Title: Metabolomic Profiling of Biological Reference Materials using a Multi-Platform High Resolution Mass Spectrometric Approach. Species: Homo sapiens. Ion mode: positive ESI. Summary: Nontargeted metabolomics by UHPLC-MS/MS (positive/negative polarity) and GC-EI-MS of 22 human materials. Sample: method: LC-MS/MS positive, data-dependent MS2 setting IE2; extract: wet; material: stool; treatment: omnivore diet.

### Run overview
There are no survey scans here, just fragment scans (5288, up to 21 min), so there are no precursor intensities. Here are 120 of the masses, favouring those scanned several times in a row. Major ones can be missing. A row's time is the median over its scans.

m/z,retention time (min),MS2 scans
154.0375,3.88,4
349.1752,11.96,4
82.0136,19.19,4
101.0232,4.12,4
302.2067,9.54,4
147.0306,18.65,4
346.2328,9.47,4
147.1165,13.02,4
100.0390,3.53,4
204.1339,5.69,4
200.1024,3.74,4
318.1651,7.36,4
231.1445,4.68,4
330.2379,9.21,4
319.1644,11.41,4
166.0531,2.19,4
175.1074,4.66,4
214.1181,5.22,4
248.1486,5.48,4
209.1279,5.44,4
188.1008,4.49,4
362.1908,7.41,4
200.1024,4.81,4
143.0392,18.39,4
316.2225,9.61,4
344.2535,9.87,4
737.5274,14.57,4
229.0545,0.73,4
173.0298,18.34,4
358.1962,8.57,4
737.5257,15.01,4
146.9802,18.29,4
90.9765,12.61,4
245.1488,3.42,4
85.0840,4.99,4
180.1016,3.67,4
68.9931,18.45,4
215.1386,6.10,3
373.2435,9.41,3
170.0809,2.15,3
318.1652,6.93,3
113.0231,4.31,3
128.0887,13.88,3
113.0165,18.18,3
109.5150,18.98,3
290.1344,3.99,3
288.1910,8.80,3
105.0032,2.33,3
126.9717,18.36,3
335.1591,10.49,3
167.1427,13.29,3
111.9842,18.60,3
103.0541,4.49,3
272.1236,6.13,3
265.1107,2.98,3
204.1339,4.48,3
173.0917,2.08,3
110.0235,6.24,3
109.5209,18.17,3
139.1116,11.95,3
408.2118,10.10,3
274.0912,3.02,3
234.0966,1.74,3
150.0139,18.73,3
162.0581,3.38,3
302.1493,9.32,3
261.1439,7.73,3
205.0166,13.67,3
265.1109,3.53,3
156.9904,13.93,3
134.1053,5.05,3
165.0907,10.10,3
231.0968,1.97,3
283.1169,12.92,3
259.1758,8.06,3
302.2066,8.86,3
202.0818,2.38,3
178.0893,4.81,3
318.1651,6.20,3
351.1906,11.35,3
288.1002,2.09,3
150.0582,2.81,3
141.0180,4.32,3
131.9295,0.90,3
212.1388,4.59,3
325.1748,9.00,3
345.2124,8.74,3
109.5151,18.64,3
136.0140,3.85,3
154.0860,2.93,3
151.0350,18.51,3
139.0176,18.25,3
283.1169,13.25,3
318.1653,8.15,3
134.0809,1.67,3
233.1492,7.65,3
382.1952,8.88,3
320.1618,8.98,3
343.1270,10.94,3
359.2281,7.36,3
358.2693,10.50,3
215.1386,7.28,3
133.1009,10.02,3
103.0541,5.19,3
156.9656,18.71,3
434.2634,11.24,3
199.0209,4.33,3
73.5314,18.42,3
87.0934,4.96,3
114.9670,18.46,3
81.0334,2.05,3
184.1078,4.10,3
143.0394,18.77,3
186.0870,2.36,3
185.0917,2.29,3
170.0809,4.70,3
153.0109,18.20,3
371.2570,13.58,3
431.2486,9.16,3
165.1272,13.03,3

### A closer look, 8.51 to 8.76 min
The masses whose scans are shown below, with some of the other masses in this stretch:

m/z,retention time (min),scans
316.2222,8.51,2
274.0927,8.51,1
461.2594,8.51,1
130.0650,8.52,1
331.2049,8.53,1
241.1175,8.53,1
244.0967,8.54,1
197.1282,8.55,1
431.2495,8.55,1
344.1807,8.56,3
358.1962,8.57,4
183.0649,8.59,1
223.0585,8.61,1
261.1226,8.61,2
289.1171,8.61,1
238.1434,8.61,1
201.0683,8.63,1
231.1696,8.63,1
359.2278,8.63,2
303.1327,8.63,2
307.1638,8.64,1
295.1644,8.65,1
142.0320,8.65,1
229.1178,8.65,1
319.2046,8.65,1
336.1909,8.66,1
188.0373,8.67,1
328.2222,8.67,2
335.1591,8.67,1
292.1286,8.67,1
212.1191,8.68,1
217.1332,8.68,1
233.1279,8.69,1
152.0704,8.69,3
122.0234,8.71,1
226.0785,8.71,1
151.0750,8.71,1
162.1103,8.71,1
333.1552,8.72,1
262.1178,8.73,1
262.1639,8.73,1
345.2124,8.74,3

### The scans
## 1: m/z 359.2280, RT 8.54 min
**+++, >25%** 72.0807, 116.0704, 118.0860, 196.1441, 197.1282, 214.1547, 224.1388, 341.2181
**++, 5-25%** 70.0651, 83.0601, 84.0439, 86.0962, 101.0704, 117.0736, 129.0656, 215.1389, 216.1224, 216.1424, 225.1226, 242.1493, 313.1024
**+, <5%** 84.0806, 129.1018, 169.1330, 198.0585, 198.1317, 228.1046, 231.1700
C16H31N4O5+; most likely C16H30N4O5 as [M+H]+. No structure assigned. Estimated probability 0.99.
Peak formulas, by exact mass: 70.0651 = C4H8N+; 72.0807 = C4H10N+; 83.0601 = C4H7N2+; 84.0439 = C4H6NO+; 86.0962 = C5H12N+; 101.0704 = C4H9N2O+; 116.0704 = C5H10NO2+; 118.0860 = C5H12NO2+; 129.0656 = C5H9N2O2+; 129.1018 = C6H13N2O+; 169.1330 = C9H17N2O+; 196.1441 = C10H18N3O+; 197.1282 = C10H17N2O2+; 214.1547 = C10H20N3O2+; 215.1389 = C10H19N2O3+; 216.1224 = C10H18NO4+; 224.1388 = C11H18N3O2+; 225.1226 = C11H17N2O3+; 231.1700 = C11H23N2O3+; 242.1493 = C11H20N3O3+; 341.2181 = C16H29N4O4+ (H2O lost)

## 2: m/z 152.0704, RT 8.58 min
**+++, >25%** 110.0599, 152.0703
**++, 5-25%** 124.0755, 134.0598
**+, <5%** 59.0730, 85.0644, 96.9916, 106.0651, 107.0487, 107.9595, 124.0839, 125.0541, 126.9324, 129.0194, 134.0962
Composition C8H10NO2+; not identified further. Estimated probability 1.00.
Peak formulas, by exact mass: 85.0644 = C5H9O+ (C3HNO lost); 106.0651 = C7H8N+ (CH2O2 lost); 107.0487 = C7H7O+ (CH3NO lost); 110.0599 = C6H8NO+ (C2H2O lost); 124.0755 = C7H10NO+ (CO lost); 134.0598 = C8H8NO+ (H2O lost); 152.0703 = C8H10NO2+ precursor

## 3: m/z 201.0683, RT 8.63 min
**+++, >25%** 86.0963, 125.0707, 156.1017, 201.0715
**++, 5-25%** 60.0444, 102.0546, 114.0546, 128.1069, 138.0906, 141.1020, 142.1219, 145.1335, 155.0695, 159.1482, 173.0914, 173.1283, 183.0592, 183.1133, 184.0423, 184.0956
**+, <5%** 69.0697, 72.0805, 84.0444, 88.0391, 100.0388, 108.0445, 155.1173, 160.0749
Tentative formulas, best first: C8H13N2O2S+, score 0.65. If right, neutral C8H12N2O2S, [M+H]+. Assuming C8H13N2O2S+: assigned ions: 184.0423 C8H10NO2S+, 183.0592 C8H11N2OS+, 141.1020 C7H13N2O+, 138.0906 C8H12NO+, 125.0707 C6H9N2O+, 114.0546 C5H8NO2+, 108.0445 C6H6NO+, 102.0546 C4H8NO2+, 88.0391 C3H6NO2+, 86.0963 C5H12N+, 72.0805 C4H10N+, 60.0444 C2H6NO+.

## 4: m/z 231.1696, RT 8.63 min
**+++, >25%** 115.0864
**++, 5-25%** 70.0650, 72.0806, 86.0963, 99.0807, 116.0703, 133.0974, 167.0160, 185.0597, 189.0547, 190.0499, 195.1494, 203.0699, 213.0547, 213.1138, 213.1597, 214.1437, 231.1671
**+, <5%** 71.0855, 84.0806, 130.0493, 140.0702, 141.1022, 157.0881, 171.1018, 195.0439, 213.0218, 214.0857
C11H23N2O3+; most likely C11H22N2O3 as [M+H]+. No structure assigned. Estimated probability 0.95. Likely class: Carboxylic acids and derivatives.
Peak formulas, by exact mass: 70.0650 = C4H8N+; 71.0855 = C5H11+; 72.0806 = C4H10N+; 84.0806 = C5H10N+; 86.0963 = C5H12N+; 99.0807 = C6H11O+; 115.0864 = C5H11N2O+; 116.0703 = C5H10NO2+; 133.0974 = C5H13N2O2+ (C6H10O lost); 195.1494 = C11H19N2O+ (2 H2O lost); 213.1597 = C11H21N2O2+ (H2O lost); 214.1437 = C11H20NO3+ (NH3 lost)
Candidates for C11H22N2O3 [M+H]+, with the chance of each: 16% Ornithine-C6:0, CCCCCC(=O)NC(CCCN)C(=O)O; 11% CC(C)CCC(=O)NC(CCCN)C(=O)O (in silico); 73% something else

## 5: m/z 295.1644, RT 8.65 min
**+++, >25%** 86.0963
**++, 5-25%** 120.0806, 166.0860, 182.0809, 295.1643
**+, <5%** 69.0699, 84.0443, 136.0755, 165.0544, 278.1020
Tentatively H-Leu-Tyr-OH, CC(C)CC(N)C(=O)NC(Cc1ccc(O)cc1)C(=O)O or a related isomer (C15H22N2O4, [M+H]+). Estimated probability 0.55.
Peak formulas, by exact mass: 86.0963 = C5H12N+; 120.0806 = C8H10N+; 166.0860 = C9H12NO2+; 182.0809 = C9H12NO3+; 295.1643 = C15H23N2O4+ precursor

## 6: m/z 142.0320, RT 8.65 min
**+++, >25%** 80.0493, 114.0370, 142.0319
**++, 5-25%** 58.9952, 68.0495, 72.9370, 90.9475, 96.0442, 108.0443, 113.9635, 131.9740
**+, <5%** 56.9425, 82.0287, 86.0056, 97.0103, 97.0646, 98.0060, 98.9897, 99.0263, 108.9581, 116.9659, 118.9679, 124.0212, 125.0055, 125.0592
Composition C6H8NOS+; not identified further. Possibly formed in the source. Estimated probability 0.94.
Peak formulas, by exact mass: 58.9952 = C2H3S+ (C4H5NO lost); 68.0495 = C4H6N+ (C2H2OS lost); 80.0493 = C5H6N+ (CH2OS lost); 96.0442 = C5H6NO+ (CH2S lost); 97.0103 = C5H5S+ (CH3NO lost); 108.0443 = C6H6NO+ (H2S lost); 114.0370 = C5H8NS+ (CO lost); 125.0055 = C6H5OS+ (NH3 lost); 142.0319 = C6H8NOS+ precursor

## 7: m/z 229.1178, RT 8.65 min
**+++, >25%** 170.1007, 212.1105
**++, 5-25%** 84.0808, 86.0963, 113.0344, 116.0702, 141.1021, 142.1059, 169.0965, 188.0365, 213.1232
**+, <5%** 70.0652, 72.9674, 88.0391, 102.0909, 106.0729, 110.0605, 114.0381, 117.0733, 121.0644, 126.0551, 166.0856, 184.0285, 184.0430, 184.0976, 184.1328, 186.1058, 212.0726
Composition C10H17N2O4+; not identified further. A better scan would help confirm this. Some main peaks are unassigned, so the spectrum may be mixed.

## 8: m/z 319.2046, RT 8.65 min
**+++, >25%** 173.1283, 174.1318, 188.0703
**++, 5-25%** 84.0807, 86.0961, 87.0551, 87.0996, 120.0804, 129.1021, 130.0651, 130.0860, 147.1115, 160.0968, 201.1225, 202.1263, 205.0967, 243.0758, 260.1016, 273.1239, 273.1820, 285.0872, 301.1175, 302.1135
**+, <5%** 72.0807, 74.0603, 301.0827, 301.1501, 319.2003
Low-mass fragments fit 173.1283 C8H17N2O2+, 160.0968 C7H14NO3+, 130.0860 C6H12NO2+, 129.1021 C6H13N2O+, 87.0551 C3H7N2O+, 86.0961 C5H12N+, 84.0807 C5H10N+.

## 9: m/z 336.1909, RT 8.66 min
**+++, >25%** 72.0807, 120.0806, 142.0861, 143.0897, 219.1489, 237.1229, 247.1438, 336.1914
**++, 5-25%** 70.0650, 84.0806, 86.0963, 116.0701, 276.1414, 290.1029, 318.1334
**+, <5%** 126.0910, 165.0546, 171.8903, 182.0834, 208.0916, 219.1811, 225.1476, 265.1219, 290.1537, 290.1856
Tentatively Val-Phe-Ala, CC(NC(=O)C(Cc1ccccc1)NC(=O)C(N)C(C)C)C(=O)O or a related isomer (C17H25N3O4, [M+H]+). Estimated probability 0.60.
Peak formulas, by exact mass: 70.0650 = C4H8N+; 72.0807 = C4H10N+; 84.0806 = C5H10N+; 86.0963 = C5H12N+; 116.0701 = C5H10NO2+; 120.0806 = C8H10N+; 142.0861 = C7H12NO2+; 219.1489 = C13H19N2O+; 237.1229 = C12H17N2O3+ (C5H9NO lost); 247.1438 = C14H19N2O2+ (C3H7NO2 lost); 290.1856 = C16H24N3O2+ (CH2O2 lost); 336.1914 = C17H26N3O4+ precursor

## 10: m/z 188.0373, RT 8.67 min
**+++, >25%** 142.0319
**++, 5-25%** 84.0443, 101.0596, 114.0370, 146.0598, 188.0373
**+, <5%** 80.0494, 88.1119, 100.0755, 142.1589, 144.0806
Tentative composition C7H10NO3S+. Estimated probability 0.76.
Peak formulas, by exact mass: 84.0443 = C4H6NO+; 100.0755 = C5H10NO+ (C2O2S lost); 101.0596 = C5H9O2+ (C2HNOS lost); 114.0370 = C5H8NS+ (C2H2O3 lost); 142.0319 = C6H8NOS+ (CH2O2 lost); 188.0373 = C7H10NO3S+ precursor

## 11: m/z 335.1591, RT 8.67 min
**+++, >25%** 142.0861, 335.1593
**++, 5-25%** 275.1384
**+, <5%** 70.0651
C17H23N2O5+; most likely C17H22N2O5 as [M+H]+. No structure assigned. Estimated probability 0.92. Likely class: Carboxylic acids and derivatives.
Peak formulas, by exact mass: 70.0651 = C4H8N+; 142.0861 = C7H12NO2+; 275.1384 = C15H19N2O3+ (C2H4O2 lost); 335.1593 = C17H23N2O5+ precursor

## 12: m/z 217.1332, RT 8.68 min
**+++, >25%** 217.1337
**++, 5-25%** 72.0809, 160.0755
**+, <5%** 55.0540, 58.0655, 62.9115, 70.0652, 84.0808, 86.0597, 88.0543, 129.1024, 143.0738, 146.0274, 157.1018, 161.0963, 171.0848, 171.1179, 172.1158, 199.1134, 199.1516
C13H17N2O+; most likely C13H16N2O as [M+H]+. No structure assigned. Estimated probability 0.82.
Peak formulas, by exact mass: 55.0540 = C4H7+; 58.0655 = C3H8N+; 70.0652 = C4H8N+; 72.0809 = C4H10N+; 84.0808 = C5H10N+; 86.0597 = C4H8NO+; 129.1024 = C6H13N2O+ (C7H4 lost); 157.1018 = C12H13+ (CH4N2O lost); 160.0755 = C10H10NO+ (C3H7N lost); 161.0963 = C11H13O+ (C2H4N2 lost); 217.1337 = C13H17N2O+ precursor

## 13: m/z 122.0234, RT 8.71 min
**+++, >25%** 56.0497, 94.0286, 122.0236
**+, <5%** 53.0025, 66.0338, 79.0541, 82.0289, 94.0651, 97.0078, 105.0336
Composition C6H4NO2+; not identified further. Estimated probability 0.99.
Peak formulas, by exact mass: 66.0338 = C4H4N+ (C2O2 lost); 94.0286 = C5H4NO+ (CO lost); 122.0236 = C6H4NO2+ precursor

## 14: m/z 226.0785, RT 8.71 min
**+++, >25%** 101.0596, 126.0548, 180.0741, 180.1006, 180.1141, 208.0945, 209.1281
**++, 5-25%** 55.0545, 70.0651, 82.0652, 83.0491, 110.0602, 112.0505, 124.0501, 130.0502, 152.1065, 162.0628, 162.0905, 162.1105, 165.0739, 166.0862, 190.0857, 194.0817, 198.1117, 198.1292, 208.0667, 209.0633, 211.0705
Neutral losses: CH2O2 to 180.0741. Low-mass fragments fit 166.0862 C9H12NO2+, 152.1065 C9H14NO+, 126.0548 C6H8NO2+, 112.0505 C4H6N3O+, 101.0596 C5H9O2+, 70.0651 C4H8N+.

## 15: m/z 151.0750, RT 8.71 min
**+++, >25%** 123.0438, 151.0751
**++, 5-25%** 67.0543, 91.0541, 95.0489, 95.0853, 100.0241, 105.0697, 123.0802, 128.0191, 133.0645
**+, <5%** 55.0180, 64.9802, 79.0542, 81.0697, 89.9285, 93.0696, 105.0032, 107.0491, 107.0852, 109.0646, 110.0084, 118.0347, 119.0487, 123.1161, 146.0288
Composition C9H11O2+; not identified further. Estimated probability 1.00.
Peak formulas, by exact mass: 67.0543 = C5H7+ (C4H4O2 lost); 81.0697 = C6H9+ (C3H2O2 lost); 91.0541 = C7H7+ (C2H4O2 lost); 93.0696 = C7H9+ (C2H2O2 lost); 95.0489 = C6H7O+ (C3H4O lost); 95.0853 = C7H11+ (C2O2 lost); 105.0697 = C8H9+ (CH2O2 lost); 107.0491 = C7H7O+ (C2H4O lost); 107.0852 = C8H11+ (CO2 lost); 109.0646 = C7H9O+ (C2H2O lost); 119.0487 = C8H7O+ (CH4O lost); 123.0438 = C7H7O2+ (C2H4 lost); 123.0802 = C8H11O+ (CO lost); 133.0645 = C9H9O+ (H2O lost); 151.0751 = C9H11O2+ precursor

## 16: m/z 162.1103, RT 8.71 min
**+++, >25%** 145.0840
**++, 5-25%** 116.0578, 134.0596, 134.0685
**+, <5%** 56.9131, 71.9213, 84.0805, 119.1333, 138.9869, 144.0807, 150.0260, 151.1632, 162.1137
Composition C10H13N2+; not identified further. What was isolated is the M+1 isotope of that ion.

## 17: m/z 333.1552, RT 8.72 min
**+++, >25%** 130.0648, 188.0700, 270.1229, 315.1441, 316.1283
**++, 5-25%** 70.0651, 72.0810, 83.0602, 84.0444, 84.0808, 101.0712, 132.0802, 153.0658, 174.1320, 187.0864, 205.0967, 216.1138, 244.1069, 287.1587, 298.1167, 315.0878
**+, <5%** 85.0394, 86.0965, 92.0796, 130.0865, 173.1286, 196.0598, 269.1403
Tentatively Glutaminyl-tryptophan, NC(=O)CCC(N)C(=O)NC(Cc1c[nH]c2ccccc12)C(=O)O or a related isomer (C16H20N4O4, [M+H]+). Estimated probability 0.62. Likely class: Carboxylic acids and derivatives.
Peak formulas, by exact mass: 70.0651 = C4H8N+; 72.0810 = C4H10N+; 83.0602 = C4H7N2+; 84.0444 = C4H6NO+; 84.0808 = C5H10N+; 86.0965 = C5H12N+; 101.0712 = C4H9N2O+; 130.0648 = C9H8N+; 130.0865 = C6H12NO2+; 132.0802 = C9H10N+; 153.0658 = C7H9N2O2+; 173.1286 = C8H17N2O2+; 187.0864 = C11H11N2O+; 188.0700 = C11H10NO2+; 205.0967 = C11H13N2O2+; 244.1069 = C13H14N3O2+ (C3H7NO2 lost); 270.1229 = C15H16N3O2+ (CH5NO2 lost); 315.1441 = C16H19N4O3+ (H2O lost); 316.1283 = C16H18N3O4+ (NH3 lost)

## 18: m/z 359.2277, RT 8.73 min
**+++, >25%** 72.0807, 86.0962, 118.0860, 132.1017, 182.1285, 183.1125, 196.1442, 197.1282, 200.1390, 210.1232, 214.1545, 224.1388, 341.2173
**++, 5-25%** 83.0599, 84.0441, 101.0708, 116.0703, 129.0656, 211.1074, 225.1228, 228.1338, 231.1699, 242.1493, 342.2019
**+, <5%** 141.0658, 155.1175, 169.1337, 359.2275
C16H31N4O5+; most likely C16H30N4O5 as [M+H]+. No structure assigned. Estimated probability 0.90.
Peak formulas, by exact mass: 72.0807 = C4H10N+; 83.0599 = C4H7N2+; 84.0441 = C4H6NO+; 86.0962 = C5H12N+; 101.0708 = C4H9N2O+; 116.0703 = C5H10NO2+; 118.0860 = C5H12NO2+; 129.0656 = C5H9N2O2+; 132.1017 = C6H14NO2+; 141.0658 = C6H9N2O2+; 155.1175 = C8H15N2O+; 182.1285 = C9H16N3O+; 183.1125 = C9H15N2O2+; 196.1442 = C10H18N3O+; 197.1282 = C10H17N2O2+; 200.1390 = C9H18N3O2+; 210.1232 = C10H16N3O2+; 211.1074 = C10H15N2O3+; 214.1545 = C10H20N3O2+; 224.1388 = C11H18N3O2+; 225.1228 = C11H17N2O3+; 228.1338 = C10H18N3O3+; 231.1699 = C11H23N2O3+; 242.1493 = C11H20N3O3+; 341.2173 = C16H29N4O4+ (H2O lost); 342.2019 = C16H28N3O5+ (NH3 lost); 359.2275 = C16H31N4O5+ precursor
Candidates for C16H30N4O5 [M+H]+, with the chance of each: 11% Gln-Leu-Val, CC(C)CC(NC(=O)C(N)CCC(N)=O)C(=O)NC(C(=O)O)C(C)C; 8% Gln-Ile-Val, CCC(C)C(NC(=O)C(N)CCC(N)=O)C(=O)NC(C(=O)O)C(C)C; 81% something else

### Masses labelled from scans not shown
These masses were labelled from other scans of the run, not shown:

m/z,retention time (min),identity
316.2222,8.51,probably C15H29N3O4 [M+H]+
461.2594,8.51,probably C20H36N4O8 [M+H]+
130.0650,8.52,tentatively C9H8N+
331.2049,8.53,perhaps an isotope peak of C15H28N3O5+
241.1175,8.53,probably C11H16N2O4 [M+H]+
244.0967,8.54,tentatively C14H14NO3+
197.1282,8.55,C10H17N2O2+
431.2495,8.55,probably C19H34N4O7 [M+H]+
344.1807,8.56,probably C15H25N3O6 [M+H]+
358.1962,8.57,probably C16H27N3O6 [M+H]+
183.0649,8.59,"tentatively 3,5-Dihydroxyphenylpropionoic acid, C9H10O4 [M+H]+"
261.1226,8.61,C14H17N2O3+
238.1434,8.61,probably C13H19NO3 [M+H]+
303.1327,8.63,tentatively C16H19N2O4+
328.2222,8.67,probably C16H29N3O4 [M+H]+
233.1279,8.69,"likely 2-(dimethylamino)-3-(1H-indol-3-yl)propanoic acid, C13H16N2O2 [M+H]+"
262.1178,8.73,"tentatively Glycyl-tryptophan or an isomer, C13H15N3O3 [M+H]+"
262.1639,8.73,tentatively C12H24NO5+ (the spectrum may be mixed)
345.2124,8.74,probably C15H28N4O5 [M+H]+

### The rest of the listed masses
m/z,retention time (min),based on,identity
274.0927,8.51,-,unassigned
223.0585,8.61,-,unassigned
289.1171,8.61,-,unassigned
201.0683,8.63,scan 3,unassigned
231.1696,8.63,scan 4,probably C11H22N2O3 [M+H]+
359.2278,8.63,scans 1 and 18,probably C16H30N4O5 [M+H]+
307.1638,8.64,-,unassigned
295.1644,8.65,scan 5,"tentatively H-Leu-Tyr-OH or an isomer, C15H22N2O4 [M+H]+"
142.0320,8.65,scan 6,C6H8NOS+
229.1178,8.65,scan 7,probably C10H17N2O4+ (the spectrum may be mixed)
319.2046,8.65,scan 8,unassigned
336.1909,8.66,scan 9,"tentatively Val-Phe-Ala or an isomer, C17H25N3O4 [M+H]+"
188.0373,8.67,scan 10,tentatively C7H10NO3S+
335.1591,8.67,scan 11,probably C17H22N2O5 [M+H]+
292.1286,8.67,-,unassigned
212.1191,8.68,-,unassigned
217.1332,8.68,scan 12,probably C13H16N2O [M+H]+
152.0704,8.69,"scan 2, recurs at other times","C8H10NO2+ (perhaps background, or a peak's tail)"
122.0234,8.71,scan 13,C6H4NO2+
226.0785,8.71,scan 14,unassigned
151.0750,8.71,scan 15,C9H11O2+
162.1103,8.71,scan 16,perhaps an isotope peak of C10H13N2+
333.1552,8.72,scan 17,"tentatively Glutaminyl-tryptophan or an isomer, C16H20N4O4 [M+H]+"